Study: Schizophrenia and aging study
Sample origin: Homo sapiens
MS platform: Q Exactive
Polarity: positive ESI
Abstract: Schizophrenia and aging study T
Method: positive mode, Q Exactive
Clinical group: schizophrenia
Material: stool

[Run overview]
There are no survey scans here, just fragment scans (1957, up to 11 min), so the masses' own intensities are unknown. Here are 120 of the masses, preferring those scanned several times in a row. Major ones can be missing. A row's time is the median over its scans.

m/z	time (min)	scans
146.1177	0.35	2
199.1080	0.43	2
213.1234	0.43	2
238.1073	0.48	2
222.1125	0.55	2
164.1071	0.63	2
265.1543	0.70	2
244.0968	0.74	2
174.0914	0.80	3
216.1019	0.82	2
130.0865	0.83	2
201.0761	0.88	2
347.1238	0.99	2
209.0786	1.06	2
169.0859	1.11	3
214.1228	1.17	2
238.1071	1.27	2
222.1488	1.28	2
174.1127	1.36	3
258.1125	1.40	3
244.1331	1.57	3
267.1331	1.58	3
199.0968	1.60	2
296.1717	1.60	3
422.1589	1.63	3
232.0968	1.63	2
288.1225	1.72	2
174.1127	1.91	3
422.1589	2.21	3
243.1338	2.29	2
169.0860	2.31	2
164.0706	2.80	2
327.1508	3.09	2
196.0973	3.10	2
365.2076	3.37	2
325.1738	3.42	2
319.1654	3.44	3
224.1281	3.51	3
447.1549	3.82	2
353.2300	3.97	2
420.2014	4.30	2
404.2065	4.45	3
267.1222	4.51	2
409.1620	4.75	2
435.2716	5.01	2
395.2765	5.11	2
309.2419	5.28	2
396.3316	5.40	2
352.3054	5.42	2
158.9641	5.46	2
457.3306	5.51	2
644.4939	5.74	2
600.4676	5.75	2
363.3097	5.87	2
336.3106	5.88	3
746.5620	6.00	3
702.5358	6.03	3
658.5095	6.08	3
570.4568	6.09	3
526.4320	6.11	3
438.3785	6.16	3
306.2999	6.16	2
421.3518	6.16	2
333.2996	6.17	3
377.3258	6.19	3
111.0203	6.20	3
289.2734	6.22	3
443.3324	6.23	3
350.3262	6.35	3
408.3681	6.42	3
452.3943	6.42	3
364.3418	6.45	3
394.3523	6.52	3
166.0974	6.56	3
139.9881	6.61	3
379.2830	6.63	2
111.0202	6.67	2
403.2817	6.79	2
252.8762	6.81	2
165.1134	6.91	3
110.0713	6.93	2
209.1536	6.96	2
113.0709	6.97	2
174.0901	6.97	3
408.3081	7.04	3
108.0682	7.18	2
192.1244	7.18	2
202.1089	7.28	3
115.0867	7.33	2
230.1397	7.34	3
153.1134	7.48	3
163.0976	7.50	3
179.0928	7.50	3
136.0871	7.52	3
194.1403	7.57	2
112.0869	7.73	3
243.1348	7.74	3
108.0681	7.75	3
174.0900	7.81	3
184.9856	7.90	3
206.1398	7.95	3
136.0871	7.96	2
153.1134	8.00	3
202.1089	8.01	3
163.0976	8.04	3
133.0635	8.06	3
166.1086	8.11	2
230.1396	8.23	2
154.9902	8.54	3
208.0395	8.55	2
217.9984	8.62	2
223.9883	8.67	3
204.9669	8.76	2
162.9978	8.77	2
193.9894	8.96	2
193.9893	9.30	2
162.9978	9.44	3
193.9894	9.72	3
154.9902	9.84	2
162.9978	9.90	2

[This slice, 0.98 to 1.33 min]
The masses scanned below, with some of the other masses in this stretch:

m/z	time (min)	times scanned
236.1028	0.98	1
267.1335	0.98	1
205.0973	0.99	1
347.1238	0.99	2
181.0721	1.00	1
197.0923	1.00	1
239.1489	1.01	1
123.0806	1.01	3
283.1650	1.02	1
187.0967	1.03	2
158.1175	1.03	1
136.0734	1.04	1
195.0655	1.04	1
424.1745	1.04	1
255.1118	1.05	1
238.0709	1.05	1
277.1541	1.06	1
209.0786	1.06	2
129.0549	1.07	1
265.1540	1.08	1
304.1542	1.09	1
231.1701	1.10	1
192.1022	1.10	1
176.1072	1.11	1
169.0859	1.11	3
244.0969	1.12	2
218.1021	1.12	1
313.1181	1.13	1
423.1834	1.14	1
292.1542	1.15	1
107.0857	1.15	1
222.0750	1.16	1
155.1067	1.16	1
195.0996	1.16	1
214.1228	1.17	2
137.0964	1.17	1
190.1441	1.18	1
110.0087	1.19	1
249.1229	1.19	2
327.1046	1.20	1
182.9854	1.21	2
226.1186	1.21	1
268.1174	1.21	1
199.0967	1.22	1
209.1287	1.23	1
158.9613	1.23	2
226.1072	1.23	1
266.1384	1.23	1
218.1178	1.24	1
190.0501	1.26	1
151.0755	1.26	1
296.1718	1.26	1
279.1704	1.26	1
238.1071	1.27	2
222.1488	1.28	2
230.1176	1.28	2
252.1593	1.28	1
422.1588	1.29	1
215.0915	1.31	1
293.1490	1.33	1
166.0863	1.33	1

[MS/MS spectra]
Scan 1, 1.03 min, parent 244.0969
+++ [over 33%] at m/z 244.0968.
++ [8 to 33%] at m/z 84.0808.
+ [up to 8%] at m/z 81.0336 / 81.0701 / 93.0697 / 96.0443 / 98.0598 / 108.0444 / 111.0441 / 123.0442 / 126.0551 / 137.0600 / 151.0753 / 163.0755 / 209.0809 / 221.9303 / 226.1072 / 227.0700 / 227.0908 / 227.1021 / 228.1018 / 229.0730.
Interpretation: Best ion formula, uncertain: C14H14NO3+. Estimated probability 0.63.
Peak assignments: m/z 81.0336 C5H5O+ (loss of C9H9NO2); m/z 81.0701 C6H9+ (loss of C8H5NO3); m/z 93.0697 C7H9+ (loss of C7H5NO3); m/z 96.0443 C5H6NO+ (loss of C9H8O2); m/z 98.0598 C5H8NO+ (loss of C9H6O2); m/z 108.0444 C6H6NO+ (loss of C8H8O2); m/z 111.0441 C6H7O2+ (loss of C8H7NO); m/z 123.0442 C7H7O2+ (loss of C7H7NO); m/z 126.0551 C6H8NO2+ (loss of C8H6O); m/z 137.0600 C8H9O2+ (loss of C6H5NO); m/z 151.0753 C9H11O2+ (loss of C5H3NO); m/z 163.0755 C10H11O2+ (loss of C4H3NO); m/z 227.0700 C14H11O3+ (loss of NH3); m/z 229.0730 C13H11NO3+•; m/z 244.0968 C14H14NO3+ precursor

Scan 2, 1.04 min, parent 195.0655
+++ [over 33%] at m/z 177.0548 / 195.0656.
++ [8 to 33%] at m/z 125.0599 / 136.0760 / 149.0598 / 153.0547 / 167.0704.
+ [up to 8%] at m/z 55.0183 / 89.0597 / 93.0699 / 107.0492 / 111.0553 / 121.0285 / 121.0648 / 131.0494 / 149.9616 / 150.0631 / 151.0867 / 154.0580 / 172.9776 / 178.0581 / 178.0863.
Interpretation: Ion C10H11O4+, likely [M+H]+ of C10H10O4; structure open. Estimated probability 0.98.
Peak assignments: m/z 55.0183 C3H3O+ (loss of C7H8O3); m/z 93.0699 C7H9+ (loss of C3H2O4); m/z 107.0492 C7H7O+ (loss of C3H4O3); m/z 121.0285 C7H5O2+ (loss of C3H6O2); m/z 121.0648 C8H9O+ (loss of C2H2O3); m/z 125.0599 C7H9O2+ (loss of C3H2O2); m/z 131.0494 C9H7O+ (loss of CH2O2 + H2O); m/z 149.0598 C9H9O2+ (loss of CH2O2); m/z 153.0547 C8H9O3+ (loss of C2H2O); m/z 167.0704 C9H11O3+ (loss of CO); m/z 177.0548 C10H9O3+ (loss of H2O); m/z 195.0656 C10H11O4+ precursor

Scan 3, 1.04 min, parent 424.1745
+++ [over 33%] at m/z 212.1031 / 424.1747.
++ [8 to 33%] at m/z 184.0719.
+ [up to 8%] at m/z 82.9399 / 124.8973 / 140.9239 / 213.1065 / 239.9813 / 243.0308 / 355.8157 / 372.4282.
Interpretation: Best ion formula, uncertain: C19H27ClN5O4+. Estimated probability 0.54.
Chance of each structure for C19H26ClN5O4 [M+H]+: CCc1nn(CCCN2CCN(c3cc(O)cc(Cl)c3)CC2)c(=O)n1CC(=O)O (in silico) (0.06); O=c1n(CCCN2CCN(c3ccc(O)c(Cl)c3)CC2)nc2n1CCC(O)C2O (in silico) (0.04); not listed (0.90)
Peak assignments: m/z 184.0719 C7H10N3O3+; m/z 212.1031 C9H14N3O3+; m/z 424.1747 C19H27ClN5O4+ precursor

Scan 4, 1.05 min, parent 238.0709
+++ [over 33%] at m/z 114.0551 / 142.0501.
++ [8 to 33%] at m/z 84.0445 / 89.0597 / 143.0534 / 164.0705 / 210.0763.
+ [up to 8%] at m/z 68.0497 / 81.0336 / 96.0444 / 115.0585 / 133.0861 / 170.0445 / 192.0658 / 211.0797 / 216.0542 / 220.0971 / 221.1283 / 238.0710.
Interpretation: Ion formula C11H12NO5+; adduct and structure open. Estimated probability 1.00. Class: Carboxylic acids and derivatives.
Peak assignments: m/z 68.0497 C4H6N+ (loss of C7H6O5); m/z 84.0445 C4H6NO+ (loss of C7H6O4); m/z 114.0551 C5H8NO2+ (loss of C6H4O3); m/z 142.0501 C6H8NO3+ (loss of C5H4O2); m/z 164.0705 C9H10NO2+ (loss of C2H2O3); m/z 170.0445 C7H8NO4+ (loss of C4H4O); m/z 192.0658 C10H10NO3+ (loss of CH2O2); m/z 210.0763 C10H12NO4+ (loss of CO); m/z 238.0710 C11H12NO5+ precursor

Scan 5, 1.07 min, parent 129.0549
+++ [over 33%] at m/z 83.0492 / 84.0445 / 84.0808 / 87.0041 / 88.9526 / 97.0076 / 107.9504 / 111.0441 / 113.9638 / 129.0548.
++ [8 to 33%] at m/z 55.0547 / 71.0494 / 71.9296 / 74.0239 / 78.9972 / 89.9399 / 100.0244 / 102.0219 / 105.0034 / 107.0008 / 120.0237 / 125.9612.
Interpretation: Neutral losses: H2O to 111.0441, CH2O2 to 83.0492, C2H2O3 to 55.0547. Low-mass fragments fit 111.0441 C6H7O2+, 84.0445 C4H6NO+, 83.0492 C5H7O+, 74.0239 C2H4NO2+, 71.0494 C4H7O+, 55.0547 C4H7+. Often a marker: 84.0445 (glutamate or glutamine fragment); isomers are possible.

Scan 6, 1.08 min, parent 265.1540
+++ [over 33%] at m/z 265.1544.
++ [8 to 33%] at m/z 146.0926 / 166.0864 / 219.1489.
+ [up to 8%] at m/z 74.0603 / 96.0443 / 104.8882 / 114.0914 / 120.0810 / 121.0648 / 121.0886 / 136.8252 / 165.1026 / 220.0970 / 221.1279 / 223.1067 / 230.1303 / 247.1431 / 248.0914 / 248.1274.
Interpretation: Ion C14H21N2O3+, likely [M+H]+ of C14H20N2O3; structure open. Estimated probability 0.72.
Chance of each structure for C14H20N2O3 [M+H]+: 2-(5-aminopentanoylamino)-3-phenylpropanoic acid, NCCCCC(=O)NC(Cc1ccccc1)C(=O)O (0.18); not listed (0.82)
Peak assignments: m/z 74.0603 C3H8NO+ (loss of C11H13NO2); m/z 96.0443 C5H6NO+ (loss of C9H15NO2); m/z 114.0914 C6H12NO+ (loss of C8H9NO2); m/z 120.0810 C8H10N+ (loss of C6H11NO3); m/z 121.0648 C8H9O+ (loss of C6H12N2O2); m/z 121.0886 C8H11N+•; m/z 165.1026 C9H13N2O+ (loss of C5H8O2); m/z 166.0864 C9H12NO2+ (loss of C5H9NO); m/z 219.1489 C13H19N2O+ (loss of CH2O2); m/z 220.0970 C12H14NO3+ (loss of C2H7N); m/z 221.1279 C12H17N2O2+ (loss of C2H4O); m/z 248.1274 C14H18NO3+ (loss of NH3); m/z 265.1544 C14H21N2O3+ precursor

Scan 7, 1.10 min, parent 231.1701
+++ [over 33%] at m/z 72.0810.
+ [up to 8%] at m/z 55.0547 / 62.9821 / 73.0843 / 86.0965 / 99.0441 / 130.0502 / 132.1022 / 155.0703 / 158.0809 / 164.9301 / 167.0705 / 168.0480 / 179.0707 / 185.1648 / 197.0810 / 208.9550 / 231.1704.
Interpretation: Ion C11H23N2O3+, likely [M+H]+ of C11H22N2O3; structure open. Estimated probability 0.95. Class: Carboxylic acids and derivatives.
Chance of each structure for C11H22N2O3 [M+H]+: Valylleucine, CC(C)CC(NC(=O)C(N)C(C)C)C(=O)O (0.08); ValylIsoleucine, CCC(C)C(NC(=O)C(N)C(C)C)C(=O)O (0.05); not listed (0.87)
Peak assignments: m/z 55.0547 C4H7+ (loss of C7H16N2O3); m/z 72.0810 C4H10N+ (loss of C7H13NO3); m/z 86.0965 C5H12N+ (loss of C6H11NO3); m/z 132.1022 C6H14NO2+ (loss of C5H9NO); m/z 231.1704 C11H23N2O3+ precursor

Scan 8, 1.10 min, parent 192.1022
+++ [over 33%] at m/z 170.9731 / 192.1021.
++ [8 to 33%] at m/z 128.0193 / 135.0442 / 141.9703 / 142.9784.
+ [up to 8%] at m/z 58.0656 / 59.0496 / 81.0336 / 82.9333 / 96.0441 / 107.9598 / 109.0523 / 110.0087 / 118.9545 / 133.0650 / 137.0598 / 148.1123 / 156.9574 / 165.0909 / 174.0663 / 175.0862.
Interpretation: Best ion formula, uncertain: C11H14NO2+. The call may need more than this one scan.

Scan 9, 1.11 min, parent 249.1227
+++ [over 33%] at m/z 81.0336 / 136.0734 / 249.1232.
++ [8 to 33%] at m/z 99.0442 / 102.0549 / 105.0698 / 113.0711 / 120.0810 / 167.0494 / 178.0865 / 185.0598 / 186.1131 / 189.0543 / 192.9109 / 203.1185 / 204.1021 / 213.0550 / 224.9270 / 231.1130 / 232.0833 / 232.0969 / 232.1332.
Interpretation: Best ion formula, uncertain: C13H17N2O3+. Estimated probability 0.58.
Peak assignments: m/z 81.0336 C5H5O+ (loss of C8H12N2O2); m/z 99.0442 C5H7O2+ (loss of C8H10N2O); m/z 102.0549 C4H8NO2+ (loss of C9H9NO); m/z 105.0698 C8H9+ (loss of C5H8N2O3); m/z 113.0711 C5H9N2O+ (loss of C8H8O2); m/z 120.0810 C8H10N+ (loss of C5H7NO3); m/z 167.0494 C12H7O+; m/z 178.0865 C10H12NO2+ (loss of C3H5NO); m/z 185.0598 C12H9O2+; m/z 189.0543 C11H9O3+ (loss of C2H8N2); m/z 203.1185 C12H15N2O+ (loss of CH2O2); m/z 204.1021 C12H14NO2+ (loss of CH3NO); m/z 231.1130 C13H15N2O2+ (loss of H2O); m/z 232.0969 C13H14NO3+ (loss of NH3); m/z 249.1232 C13H17N2O3+ precursor

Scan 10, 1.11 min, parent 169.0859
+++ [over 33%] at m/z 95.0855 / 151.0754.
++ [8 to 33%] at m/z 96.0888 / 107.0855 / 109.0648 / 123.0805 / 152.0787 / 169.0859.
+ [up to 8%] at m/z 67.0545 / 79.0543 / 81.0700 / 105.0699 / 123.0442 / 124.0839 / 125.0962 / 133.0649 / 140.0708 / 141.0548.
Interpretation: Ion formula C9H13O3+; adduct and structure open. Estimated probability 1.00.
Peak assignments: m/z 81.0700 C6H9+ (loss of C3H4O3); m/z 95.0855 C7H11+ (loss of C2H2O3); m/z 107.0855 C8H11+ (loss of CH2O3); m/z 109.0648 C7H9O+ (loss of C2H4O2); m/z 123.0805 C8H11O+ (loss of CH2O2); m/z 151.0754 C9H11O2+ (loss of H2O); m/z 169.0859 C9H13O3+ precursor

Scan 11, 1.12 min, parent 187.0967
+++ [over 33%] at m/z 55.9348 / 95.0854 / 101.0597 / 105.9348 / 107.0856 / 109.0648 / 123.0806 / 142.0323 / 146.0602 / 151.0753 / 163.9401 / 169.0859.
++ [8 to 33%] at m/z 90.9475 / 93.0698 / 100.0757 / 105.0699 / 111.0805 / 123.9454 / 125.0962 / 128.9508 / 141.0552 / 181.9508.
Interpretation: Best ion formula, uncertain: C9H15O4+. Estimated probability 0.84.
Peak assignments: m/z 93.0698 C7H9+ (loss of C2H6O4); m/z 95.0854 C7H11+ (loss of C2H4O4); m/z 101.0597 C5H9O2+ (loss of C4H6O2); m/z 105.0699 C8H9+; m/z 107.0856 C8H11+ (loss of CH4O4); m/z 109.0648 C7H9O+ (loss of C2H6O3); m/z 111.0805 C7H11O+ (loss of C2H4O3); m/z 123.0806 C8H11O+ (loss of CH2O2 + H2O); m/z 125.0962 C8H13O+ (loss of CH2O3); m/z 141.0552 C7H9O3+ (loss of C2H6O); m/z 151.0753 C9H11O2+ (loss of 2 H2O); m/z 169.0859 C9H13O3+ (loss of H2O)

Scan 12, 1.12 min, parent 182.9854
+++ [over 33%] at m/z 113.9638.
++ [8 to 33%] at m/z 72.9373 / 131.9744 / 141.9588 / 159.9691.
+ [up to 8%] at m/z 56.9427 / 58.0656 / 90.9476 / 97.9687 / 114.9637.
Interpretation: Likely inorganic or metal-containing ion. Estimated probability 0.80.

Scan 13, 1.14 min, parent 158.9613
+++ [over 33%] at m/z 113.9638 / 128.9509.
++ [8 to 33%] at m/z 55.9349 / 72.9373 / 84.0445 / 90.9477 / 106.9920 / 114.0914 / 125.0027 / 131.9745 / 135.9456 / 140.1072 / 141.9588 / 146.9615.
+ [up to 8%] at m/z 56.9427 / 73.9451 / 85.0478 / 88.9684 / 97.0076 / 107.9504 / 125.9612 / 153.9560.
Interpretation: Likely inorganic or metal-containing ion. Estimated probability 0.80.

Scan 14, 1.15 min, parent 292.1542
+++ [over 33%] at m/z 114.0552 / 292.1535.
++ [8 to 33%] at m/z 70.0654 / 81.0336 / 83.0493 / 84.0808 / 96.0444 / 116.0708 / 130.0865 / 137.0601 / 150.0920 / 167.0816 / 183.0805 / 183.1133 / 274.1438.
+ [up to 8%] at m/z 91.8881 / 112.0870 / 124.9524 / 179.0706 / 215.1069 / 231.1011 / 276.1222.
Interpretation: Best ion formula, uncertain: C16H22NO4+. Estimated probability 0.85.
Peak assignments: m/z 70.0654 C4H8N+; m/z 81.0336 C5H5O+; m/z 83.0493 C5H7O+; m/z 84.0808 C5H10N+; m/z 96.0444 C5H6NO+ (loss of C11H16O3); m/z 114.0552 C5H8NO2+ (loss of C11H14O2); m/z 116.0708 C5H10NO2+ (loss of C11H12O2); m/z 130.0865 C6H12NO2+ (loss of C10H10O2); m/z 137.0601 C8H9O2+ (loss of C8H13NO2); m/z 150.0920 C9H12NO+ (loss of C7H10O3); m/z 179.0706 C10H11O3+ (loss of C6H11NO); m/z 183.0805 C13H11O+; m/z 215.1069 C14H15O2+ (loss of C2H7NO2); m/z 231.1011 C14H15O3+ (loss of C2H7NO); m/z 274.1438 C16H20NO3+ (loss of H2O); m/z 276.1222 C15H18NO4+ (loss of CH4); m/z 292.1535 C16H22NO4+ precursor

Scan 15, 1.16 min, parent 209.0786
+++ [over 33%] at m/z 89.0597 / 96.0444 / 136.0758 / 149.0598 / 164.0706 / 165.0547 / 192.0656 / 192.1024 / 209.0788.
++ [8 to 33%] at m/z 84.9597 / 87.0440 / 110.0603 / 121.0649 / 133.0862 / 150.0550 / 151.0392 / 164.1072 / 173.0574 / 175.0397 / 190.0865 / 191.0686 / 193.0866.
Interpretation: Best ion formula, uncertain: C9H14NaO4+. Another ion of the same compound would help confirm this.

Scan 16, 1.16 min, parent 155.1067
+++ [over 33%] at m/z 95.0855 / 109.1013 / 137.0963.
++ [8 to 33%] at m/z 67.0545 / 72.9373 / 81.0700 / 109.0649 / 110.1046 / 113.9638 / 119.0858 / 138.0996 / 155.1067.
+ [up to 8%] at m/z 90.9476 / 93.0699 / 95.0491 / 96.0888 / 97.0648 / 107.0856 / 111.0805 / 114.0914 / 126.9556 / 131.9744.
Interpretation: Ion C9H15O2+, likely [M+H]+ of C9H14O2; structure open. Estimated probability 0.91.
Chance of each structure for C9H14O2 [M+H]+: 2-nonen-4-olide, CCCCCC1C=CC(=O)O1 (0.43); 2-butan-2-yl-2,3-dihydropyran-6-one, CCC(C)C1CC=CC(=O)O1 (0.05); 2-butyl-3-methyl-2H-furan-5-one, CCCCC1OC(=O)C=C1C (0.03); not listed (0.49)
Peak assignments: m/z 67.0545 C5H7+ (loss of C4H8O2); m/z 81.0700 C6H9+ (loss of C3H6O2); m/z 93.0699 C7H9+ (loss of C2H6O2); m/z 95.0855 C7H11+ (loss of C2H4O2); m/z 97.0648 C6H9O+ (loss of C3H6O); m/z 107.0856 C8H11+ (loss of CH4O2); m/z 109.0649 C7H9O+ (loss of C2H6O); m/z 109.1013 C8H13+ (loss of CH2O2); m/z 119.0858 C9H11+ (loss of 2 H2O); m/z 137.0963 C9H13O+ (loss of H2O); m/z 155.1067 C9H15O2+ precursor

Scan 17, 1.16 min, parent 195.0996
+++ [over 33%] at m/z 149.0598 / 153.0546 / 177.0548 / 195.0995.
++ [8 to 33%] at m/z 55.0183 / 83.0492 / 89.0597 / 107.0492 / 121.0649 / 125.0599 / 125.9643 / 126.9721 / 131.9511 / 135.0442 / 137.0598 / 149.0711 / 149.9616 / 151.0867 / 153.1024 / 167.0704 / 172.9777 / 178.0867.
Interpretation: Low-mass fragments fit 153.1024 C8H13N2O+, 153.0546 C8H9O3+, 151.0867 C8H11N2O+, 125.0599 C7H9O2+, 121.0649 C8H9O+, 107.0492 C7H7O+, 89.0597 C4H9O2+, 83.0492 C5H7O+, 55.0183 C3H3O+. Often a marker: 89.0597 (polyethylene glycol unit); isomers are possible.

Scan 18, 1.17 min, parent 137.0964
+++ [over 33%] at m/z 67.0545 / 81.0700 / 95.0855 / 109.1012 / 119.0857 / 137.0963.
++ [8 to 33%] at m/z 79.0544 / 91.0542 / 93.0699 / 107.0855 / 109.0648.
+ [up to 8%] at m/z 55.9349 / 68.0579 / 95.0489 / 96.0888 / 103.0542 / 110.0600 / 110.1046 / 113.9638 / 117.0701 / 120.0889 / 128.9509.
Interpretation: Comes out with scan 16, and together they fit one molecule, C9H14O2, as [M+H]+ there and [M+H-H2O]+ here. The ion is then C9H13O+.
Peak assignments: m/z 67.0545 C5H7+ (loss of C4H6O); m/z 79.0544 C6H7+ (loss of C3H6O); m/z 81.0700 C6H9+ (loss of C3H4O); m/z 91.0542 C7H7+ (loss of C2H6O); m/z 93.0699 C7H9+ (loss of C2H4O); m/z 95.0489 C6H7O+ (loss of C3H6); m/z 95.0855 C7H11+ (loss of C2H2O); m/z 107.0855 C8H11+ (loss of CH2O); m/z 109.0648 C7H9O+ (loss of C2H4); m/z 109.1012 C8H13+ (loss of CO); m/z 119.0857 C9H11+ (loss of H2O); m/z 137.0963 C9H13O+ precursor

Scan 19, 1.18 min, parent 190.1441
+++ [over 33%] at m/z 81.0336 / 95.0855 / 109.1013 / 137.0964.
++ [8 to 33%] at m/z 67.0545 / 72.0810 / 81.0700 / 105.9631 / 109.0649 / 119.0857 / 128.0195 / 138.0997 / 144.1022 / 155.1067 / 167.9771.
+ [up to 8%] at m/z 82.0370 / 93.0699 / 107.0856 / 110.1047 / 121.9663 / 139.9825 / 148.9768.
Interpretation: Best ion formula, uncertain: C9H20NO3+. Estimated probability 0.88.
Peak assignments: m/z 67.0545 C5H7+; m/z 72.0810 C4H10N+ (loss of C5H10O3); m/z 81.0336 C5H5O+; m/z 81.0700 C6H9+; m/z 93.0699 C7H9+; m/z 95.0855 C7H11+; m/z 109.0649 C7H9O+; m/z 109.1013 C8H13+; m/z 119.0857 C9H11+; m/z 137.0964 C9H13O+ (loss of 2 H2O + NH3); m/z 144.1022 C7H14NO2+ (loss of C2H6O); m/z 155.1067 C9H15O2+ (loss of H2O + NH3)

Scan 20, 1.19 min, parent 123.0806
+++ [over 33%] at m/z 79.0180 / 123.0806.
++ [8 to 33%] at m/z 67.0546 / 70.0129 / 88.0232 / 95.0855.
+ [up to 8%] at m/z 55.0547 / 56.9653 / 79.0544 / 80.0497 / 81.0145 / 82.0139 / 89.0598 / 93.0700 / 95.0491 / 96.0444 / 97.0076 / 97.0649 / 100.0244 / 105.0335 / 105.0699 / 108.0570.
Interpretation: Ion C8H11O+, likely [M+H]+ of C8H10O; structure open. Estimated probability 0.93.
Peak assignments: m/z 55.0547 C4H7+ (loss of C4H4O); m/z 67.0546 C5H7+ (loss of C3H4O); m/z 79.0180 C5H3O+ (loss of C3H8); m/z 79.0544 C6H7+ (loss of C2H4O); m/z 93.0700 C7H9+ (loss of CH2O); m/z 95.0491 C6H7O+ (loss of C2H4); m/z 95.0855 C7H11+ (loss of CO); m/z 97.0649 C6H9O+ (loss of C2H2); m/z 105.0699 C8H9+ (loss of H2O); m/z 123.0806 C8H11O+ precursor

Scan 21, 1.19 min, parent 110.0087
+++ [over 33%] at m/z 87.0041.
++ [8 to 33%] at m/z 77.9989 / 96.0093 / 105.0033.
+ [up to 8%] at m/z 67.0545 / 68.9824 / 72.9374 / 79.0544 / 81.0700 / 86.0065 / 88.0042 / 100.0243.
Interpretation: Probably not a sample metabolite as such: magnesium adduct ion, MgC3H4NO2+. Estimated probability 0.94.

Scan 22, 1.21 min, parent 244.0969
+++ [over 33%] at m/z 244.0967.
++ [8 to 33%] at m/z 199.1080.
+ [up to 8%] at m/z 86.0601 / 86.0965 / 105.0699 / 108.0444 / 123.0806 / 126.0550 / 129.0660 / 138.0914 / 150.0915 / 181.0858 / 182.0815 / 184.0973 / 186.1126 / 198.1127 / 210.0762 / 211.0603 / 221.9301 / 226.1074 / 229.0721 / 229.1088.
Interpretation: Best ion formula, uncertain: C14H14NO3+. This scan alone may not settle the call.

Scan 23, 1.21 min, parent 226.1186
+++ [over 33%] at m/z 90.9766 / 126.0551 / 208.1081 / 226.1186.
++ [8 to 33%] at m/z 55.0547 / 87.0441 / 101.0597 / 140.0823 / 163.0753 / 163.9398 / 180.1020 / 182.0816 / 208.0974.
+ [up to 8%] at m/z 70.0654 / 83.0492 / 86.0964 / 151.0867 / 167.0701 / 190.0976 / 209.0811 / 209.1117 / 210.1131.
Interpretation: Ion C10H16N3O3+, likely [M+H]+ of C10H15N3O3; structure open. Estimated probability 0.91.
Chance of each structure for C10H15N3O3 [M+H]+: O=C(O)CCCn1nc2n(c1=O)CCCC2 (0.07); 4-[(4-methoxy-6-methylpyrimidin-2-yl)amino]butanoic acid, COc1cc(C)nc(NCCCC(=O)O)n1 (0.07); not listed (0.86)
Peak assignments: m/z 55.0547 C4H7+ (loss of C6H9N3O3); m/z 70.0654 C4H8N+ (loss of C6H8N2O3); m/z 83.0492 C5H7O+ (loss of C5H9N3O2); m/z 86.0964 C5H12N+ (loss of C5H4N2O3); m/z 87.0441 C4H7O2+ (loss of C6H9N3O); m/z 101.0597 C5H9O2+ (loss of C5H7N3O); m/z 126.0551 C6H8NO2+ (loss of C4H8N2O); m/z 140.0823 C6H10N3O+ (loss of C4H6O2); m/z 151.0867 C8H11N2O+ (loss of C2H5NO2); m/z 167.0701 C9H11O3+ (loss of CH5N3); m/z 182.0816 C9H12NO3+ (loss of CH4N2); m/z 190.0976 C10H12N3O+ (loss of 2 H2O); m/z 208.1081 C10H14N3O2+ (loss of H2O); m/z 226.1186 C10H16N3O3+ precursor

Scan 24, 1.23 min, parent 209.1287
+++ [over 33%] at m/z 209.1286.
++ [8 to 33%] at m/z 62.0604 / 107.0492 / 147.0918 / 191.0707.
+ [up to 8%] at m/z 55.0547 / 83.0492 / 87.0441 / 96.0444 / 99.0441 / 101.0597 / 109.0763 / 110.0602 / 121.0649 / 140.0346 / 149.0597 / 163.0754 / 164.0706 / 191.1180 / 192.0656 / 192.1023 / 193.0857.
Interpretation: Ion formula C11H17N2O2+; adduct and structure open. Estimated probability 0.95.
Peak assignments: m/z 55.0547 C4H7+ (loss of C7H10N2O2); m/z 62.0604 C2H8NO+ (loss of C9H9NO); m/z 83.0492 C5H7O+ (loss of C6H10N2O); m/z 87.0441 C4H7O2+ (loss of C7H10N2); m/z 96.0444 C5H6NO+ (loss of C6H11NO); m/z 99.0441 C5H7O2+ (loss of C6H10N2); m/z 101.0597 C5H9O2+ (loss of C6H8N2); m/z 107.0492 C7H7O+ (loss of C4H10N2O); m/z 109.0763 C6H9N2+ (loss of C5H8O2); m/z 110.0602 C6H8NO+ (loss of C5H9NO); m/z 121.0649 C8H9O+ (loss of C3H8N2O); m/z 147.0918 C9H11N2+ (loss of C2H6O2); m/z 149.0597 C9H9O2+ (loss of C2H8N2); m/z 163.0754 C10H11O2+ (loss of CH6N2); m/z 164.0706 C9H10NO2+ (loss of C2H7N); m/z 191.1180 C11H15N2O+ (loss of H2O); m/z 192.1023 C11H14NO2+ (loss of NH3); m/z 209.1286 C11H17N2O2+ precursor

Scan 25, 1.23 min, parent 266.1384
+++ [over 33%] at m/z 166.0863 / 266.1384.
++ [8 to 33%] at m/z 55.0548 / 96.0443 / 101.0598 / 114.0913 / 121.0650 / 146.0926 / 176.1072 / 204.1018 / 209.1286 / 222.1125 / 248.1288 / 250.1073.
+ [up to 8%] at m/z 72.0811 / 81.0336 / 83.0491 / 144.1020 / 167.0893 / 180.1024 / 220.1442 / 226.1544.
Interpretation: Best ion formula, uncertain: C14H20NO4+. Estimated probability 0.84.
Peak assignments: m/z 55.0548 C4H7+; m/z 72.0811 C4H10N+ (loss of C10H10O4); m/z 81.0336 C5H5O+ (loss of C9H15NO3); m/z 83.0491 C5H7O+ (loss of C9H13NO3); m/z 96.0443 C5H6NO+ (loss of C9H14O3); m/z 101.0598 C5H9O2+ (loss of C9H11NO2); m/z 114.0913 C6H12NO+ (loss of C8H8O3); m/z 121.0650 C8H9O+ (loss of C6H11NO3); m/z 144.1020 C7H14NO2+ (loss of C7H6O2); m/z 166.0863 C9H12NO2+ (loss of C5H8O2); m/z 176.1072 C11H14NO+ (loss of C3H6O3); m/z 180.1024 C10H14NO2+ (loss of C4H6O2); m/z 204.1018 C12H14NO2+ (loss of C2H6O2); m/z 222.1125 C12H16NO3+ (loss of C2H4O); m/z 248.1288 C14H18NO3+ (loss of H2O); m/z 250.1073 C13H16NO4+ (loss of CH4); m/z 266.1384 C14H20NO4+ precursor

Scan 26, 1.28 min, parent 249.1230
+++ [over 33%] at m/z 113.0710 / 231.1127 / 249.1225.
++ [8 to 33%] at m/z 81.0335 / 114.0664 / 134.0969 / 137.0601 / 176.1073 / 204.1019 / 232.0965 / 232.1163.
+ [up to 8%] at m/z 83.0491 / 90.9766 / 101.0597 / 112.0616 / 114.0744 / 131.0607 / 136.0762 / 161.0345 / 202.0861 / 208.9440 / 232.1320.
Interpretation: Ion formula C13H17N2O3+; adduct and structure open. Estimated probability 0.99.
Peak assignments: m/z 81.0335 C5H5O+ (loss of C8H12N2O2); m/z 83.0491 C5H7O+ (loss of C8H10N2O2); m/z 101.0597 C5H9O2+ (loss of C8H8N2O); m/z 113.0710 C5H9N2O+ (loss of C8H8O2); m/z 131.0607 C8H7N2+ (loss of C5H10O3); m/z 134.0969 C9H12N+ (loss of C4H5NO3); m/z 136.0762 C8H10NO+ (loss of C5H7NO2); m/z 137.0601 C8H9O2+ (loss of C5H8N2O); m/z 161.0345 C8H5N2O2+ (loss of C5H12O); m/z 176.1073 C11H14NO+ (loss of C2H3NO2); m/z 202.0861 C12H12NO2+ (loss of CH5NO); m/z 204.1019 C12H14NO2+ (loss of CH3NO); m/z 231.1127 C13H15N2O2+ (loss of H2O); m/z 232.0965 C13H14NO3+ (loss of NH3); m/z 249.1225 C13H17N2O3+ precursor

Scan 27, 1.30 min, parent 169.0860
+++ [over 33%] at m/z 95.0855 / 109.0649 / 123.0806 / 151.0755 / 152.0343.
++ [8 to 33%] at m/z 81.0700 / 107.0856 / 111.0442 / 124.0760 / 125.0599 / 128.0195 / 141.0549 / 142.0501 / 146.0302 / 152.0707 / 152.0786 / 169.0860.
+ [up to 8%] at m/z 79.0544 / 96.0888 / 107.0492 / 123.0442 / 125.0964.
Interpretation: Ion formula C9H13O3+; adduct and structure open. Estimated probability 1.00.
Peak assignments: m/z 79.0544 C6H7+ (loss of C3H6O3); m/z 81.0700 C6H9+ (loss of C3H4O3); m/z 95.0855 C7H11+ (loss of C2H2O3); m/z 107.0492 C7H7O+ (loss of C2H6O2); m/z 107.0856 C8H11+ (loss of CH2O3); m/z 109.0649 C7H9O+ (loss of C2H4O2); m/z 111.0442 C6H7O2+ (loss of C3H6O); m/z 123.0442 C7H7O2+ (loss of C2H6O); m/z 123.0806 C8H11O+ (loss of CH2O2); m/z 125.0599 C7H9O2+ (loss of C2H4O); m/z 125.0964 C8H13O+ (loss of CO2); m/z 141.0549 C7H9O3+ (loss of C2H4); m/z 151.0755 C9H11O2+ (loss of H2O); m/z 169.0860 C9H13O3+ precursor

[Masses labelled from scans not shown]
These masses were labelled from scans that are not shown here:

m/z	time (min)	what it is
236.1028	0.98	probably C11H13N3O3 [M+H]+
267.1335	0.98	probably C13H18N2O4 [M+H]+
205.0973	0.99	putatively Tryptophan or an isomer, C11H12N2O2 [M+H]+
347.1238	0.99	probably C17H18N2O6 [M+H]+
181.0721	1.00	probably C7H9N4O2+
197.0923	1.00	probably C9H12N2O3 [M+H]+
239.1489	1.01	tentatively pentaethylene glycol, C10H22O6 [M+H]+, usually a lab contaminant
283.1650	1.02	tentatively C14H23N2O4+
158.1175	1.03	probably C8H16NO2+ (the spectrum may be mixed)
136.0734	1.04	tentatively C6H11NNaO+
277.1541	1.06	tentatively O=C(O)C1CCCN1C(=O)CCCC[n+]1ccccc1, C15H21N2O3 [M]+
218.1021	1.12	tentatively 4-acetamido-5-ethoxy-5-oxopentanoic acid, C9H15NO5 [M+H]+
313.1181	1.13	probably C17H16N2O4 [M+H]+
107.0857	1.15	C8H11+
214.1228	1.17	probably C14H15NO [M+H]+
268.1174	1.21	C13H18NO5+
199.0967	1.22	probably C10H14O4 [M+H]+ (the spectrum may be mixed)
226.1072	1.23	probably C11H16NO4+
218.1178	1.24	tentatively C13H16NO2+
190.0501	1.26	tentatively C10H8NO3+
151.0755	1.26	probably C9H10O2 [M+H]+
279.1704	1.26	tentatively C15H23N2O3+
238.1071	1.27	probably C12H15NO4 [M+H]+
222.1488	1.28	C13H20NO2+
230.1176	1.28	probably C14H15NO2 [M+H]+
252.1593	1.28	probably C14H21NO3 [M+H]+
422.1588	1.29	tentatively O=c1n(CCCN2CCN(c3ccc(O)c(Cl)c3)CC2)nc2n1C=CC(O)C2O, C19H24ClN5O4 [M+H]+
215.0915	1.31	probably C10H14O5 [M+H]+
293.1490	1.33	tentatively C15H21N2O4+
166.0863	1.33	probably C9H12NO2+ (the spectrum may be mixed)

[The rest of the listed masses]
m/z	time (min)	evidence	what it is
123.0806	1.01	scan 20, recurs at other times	probably C8H10O [M+H]+ (perhaps background, or a peak's tail)
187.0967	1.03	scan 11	tentatively C9H15O4+
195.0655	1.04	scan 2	probably C10H10O4 [M+H]+
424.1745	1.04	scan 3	tentatively C19H27ClN5O4+
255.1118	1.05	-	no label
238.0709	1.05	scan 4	C11H12NO5+
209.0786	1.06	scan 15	tentatively C9H14NaO4+
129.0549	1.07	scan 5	no label
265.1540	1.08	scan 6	probably C14H20N2O3 [M+H]+
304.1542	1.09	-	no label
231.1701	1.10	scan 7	probably C11H22N2O3 [M+H]+
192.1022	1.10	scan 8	tentatively C11H14NO2+
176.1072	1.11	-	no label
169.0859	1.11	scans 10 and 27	C9H13O3+
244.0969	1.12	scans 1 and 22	tentatively C14H14NO3+
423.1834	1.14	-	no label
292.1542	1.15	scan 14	tentatively C16H22NO4+
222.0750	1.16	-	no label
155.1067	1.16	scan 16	probably C9H14O2 [M+H]+
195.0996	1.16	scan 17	no label
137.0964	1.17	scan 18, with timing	probably [M+H-H2O]+ of the molecule that gives 155.1067 (C9H14O2)
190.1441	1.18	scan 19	tentatively C9H20NO3+
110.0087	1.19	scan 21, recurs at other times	probably a magnesium adduct ion (perhaps background, or a peak's tail)
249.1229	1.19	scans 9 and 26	tentatively C13H17N2O3+
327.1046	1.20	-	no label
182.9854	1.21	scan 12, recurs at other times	probably an inorganic or metal-containing ion (perhaps background, or a peak's tail)
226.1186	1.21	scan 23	probably C10H15N3O3 [M+H]+
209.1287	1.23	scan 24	C11H17N2O2+
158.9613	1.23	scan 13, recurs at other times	probably an inorganic or metal-containing ion (perhaps background, or a peak's tail)
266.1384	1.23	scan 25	tentatively C14H20NO4+
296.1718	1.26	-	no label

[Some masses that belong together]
- At 1.16 min, 2 masses probably come from one molecule, C9H14O2: 155.1067 [M+H]+ and 137.0964 [M+H-H2O]+.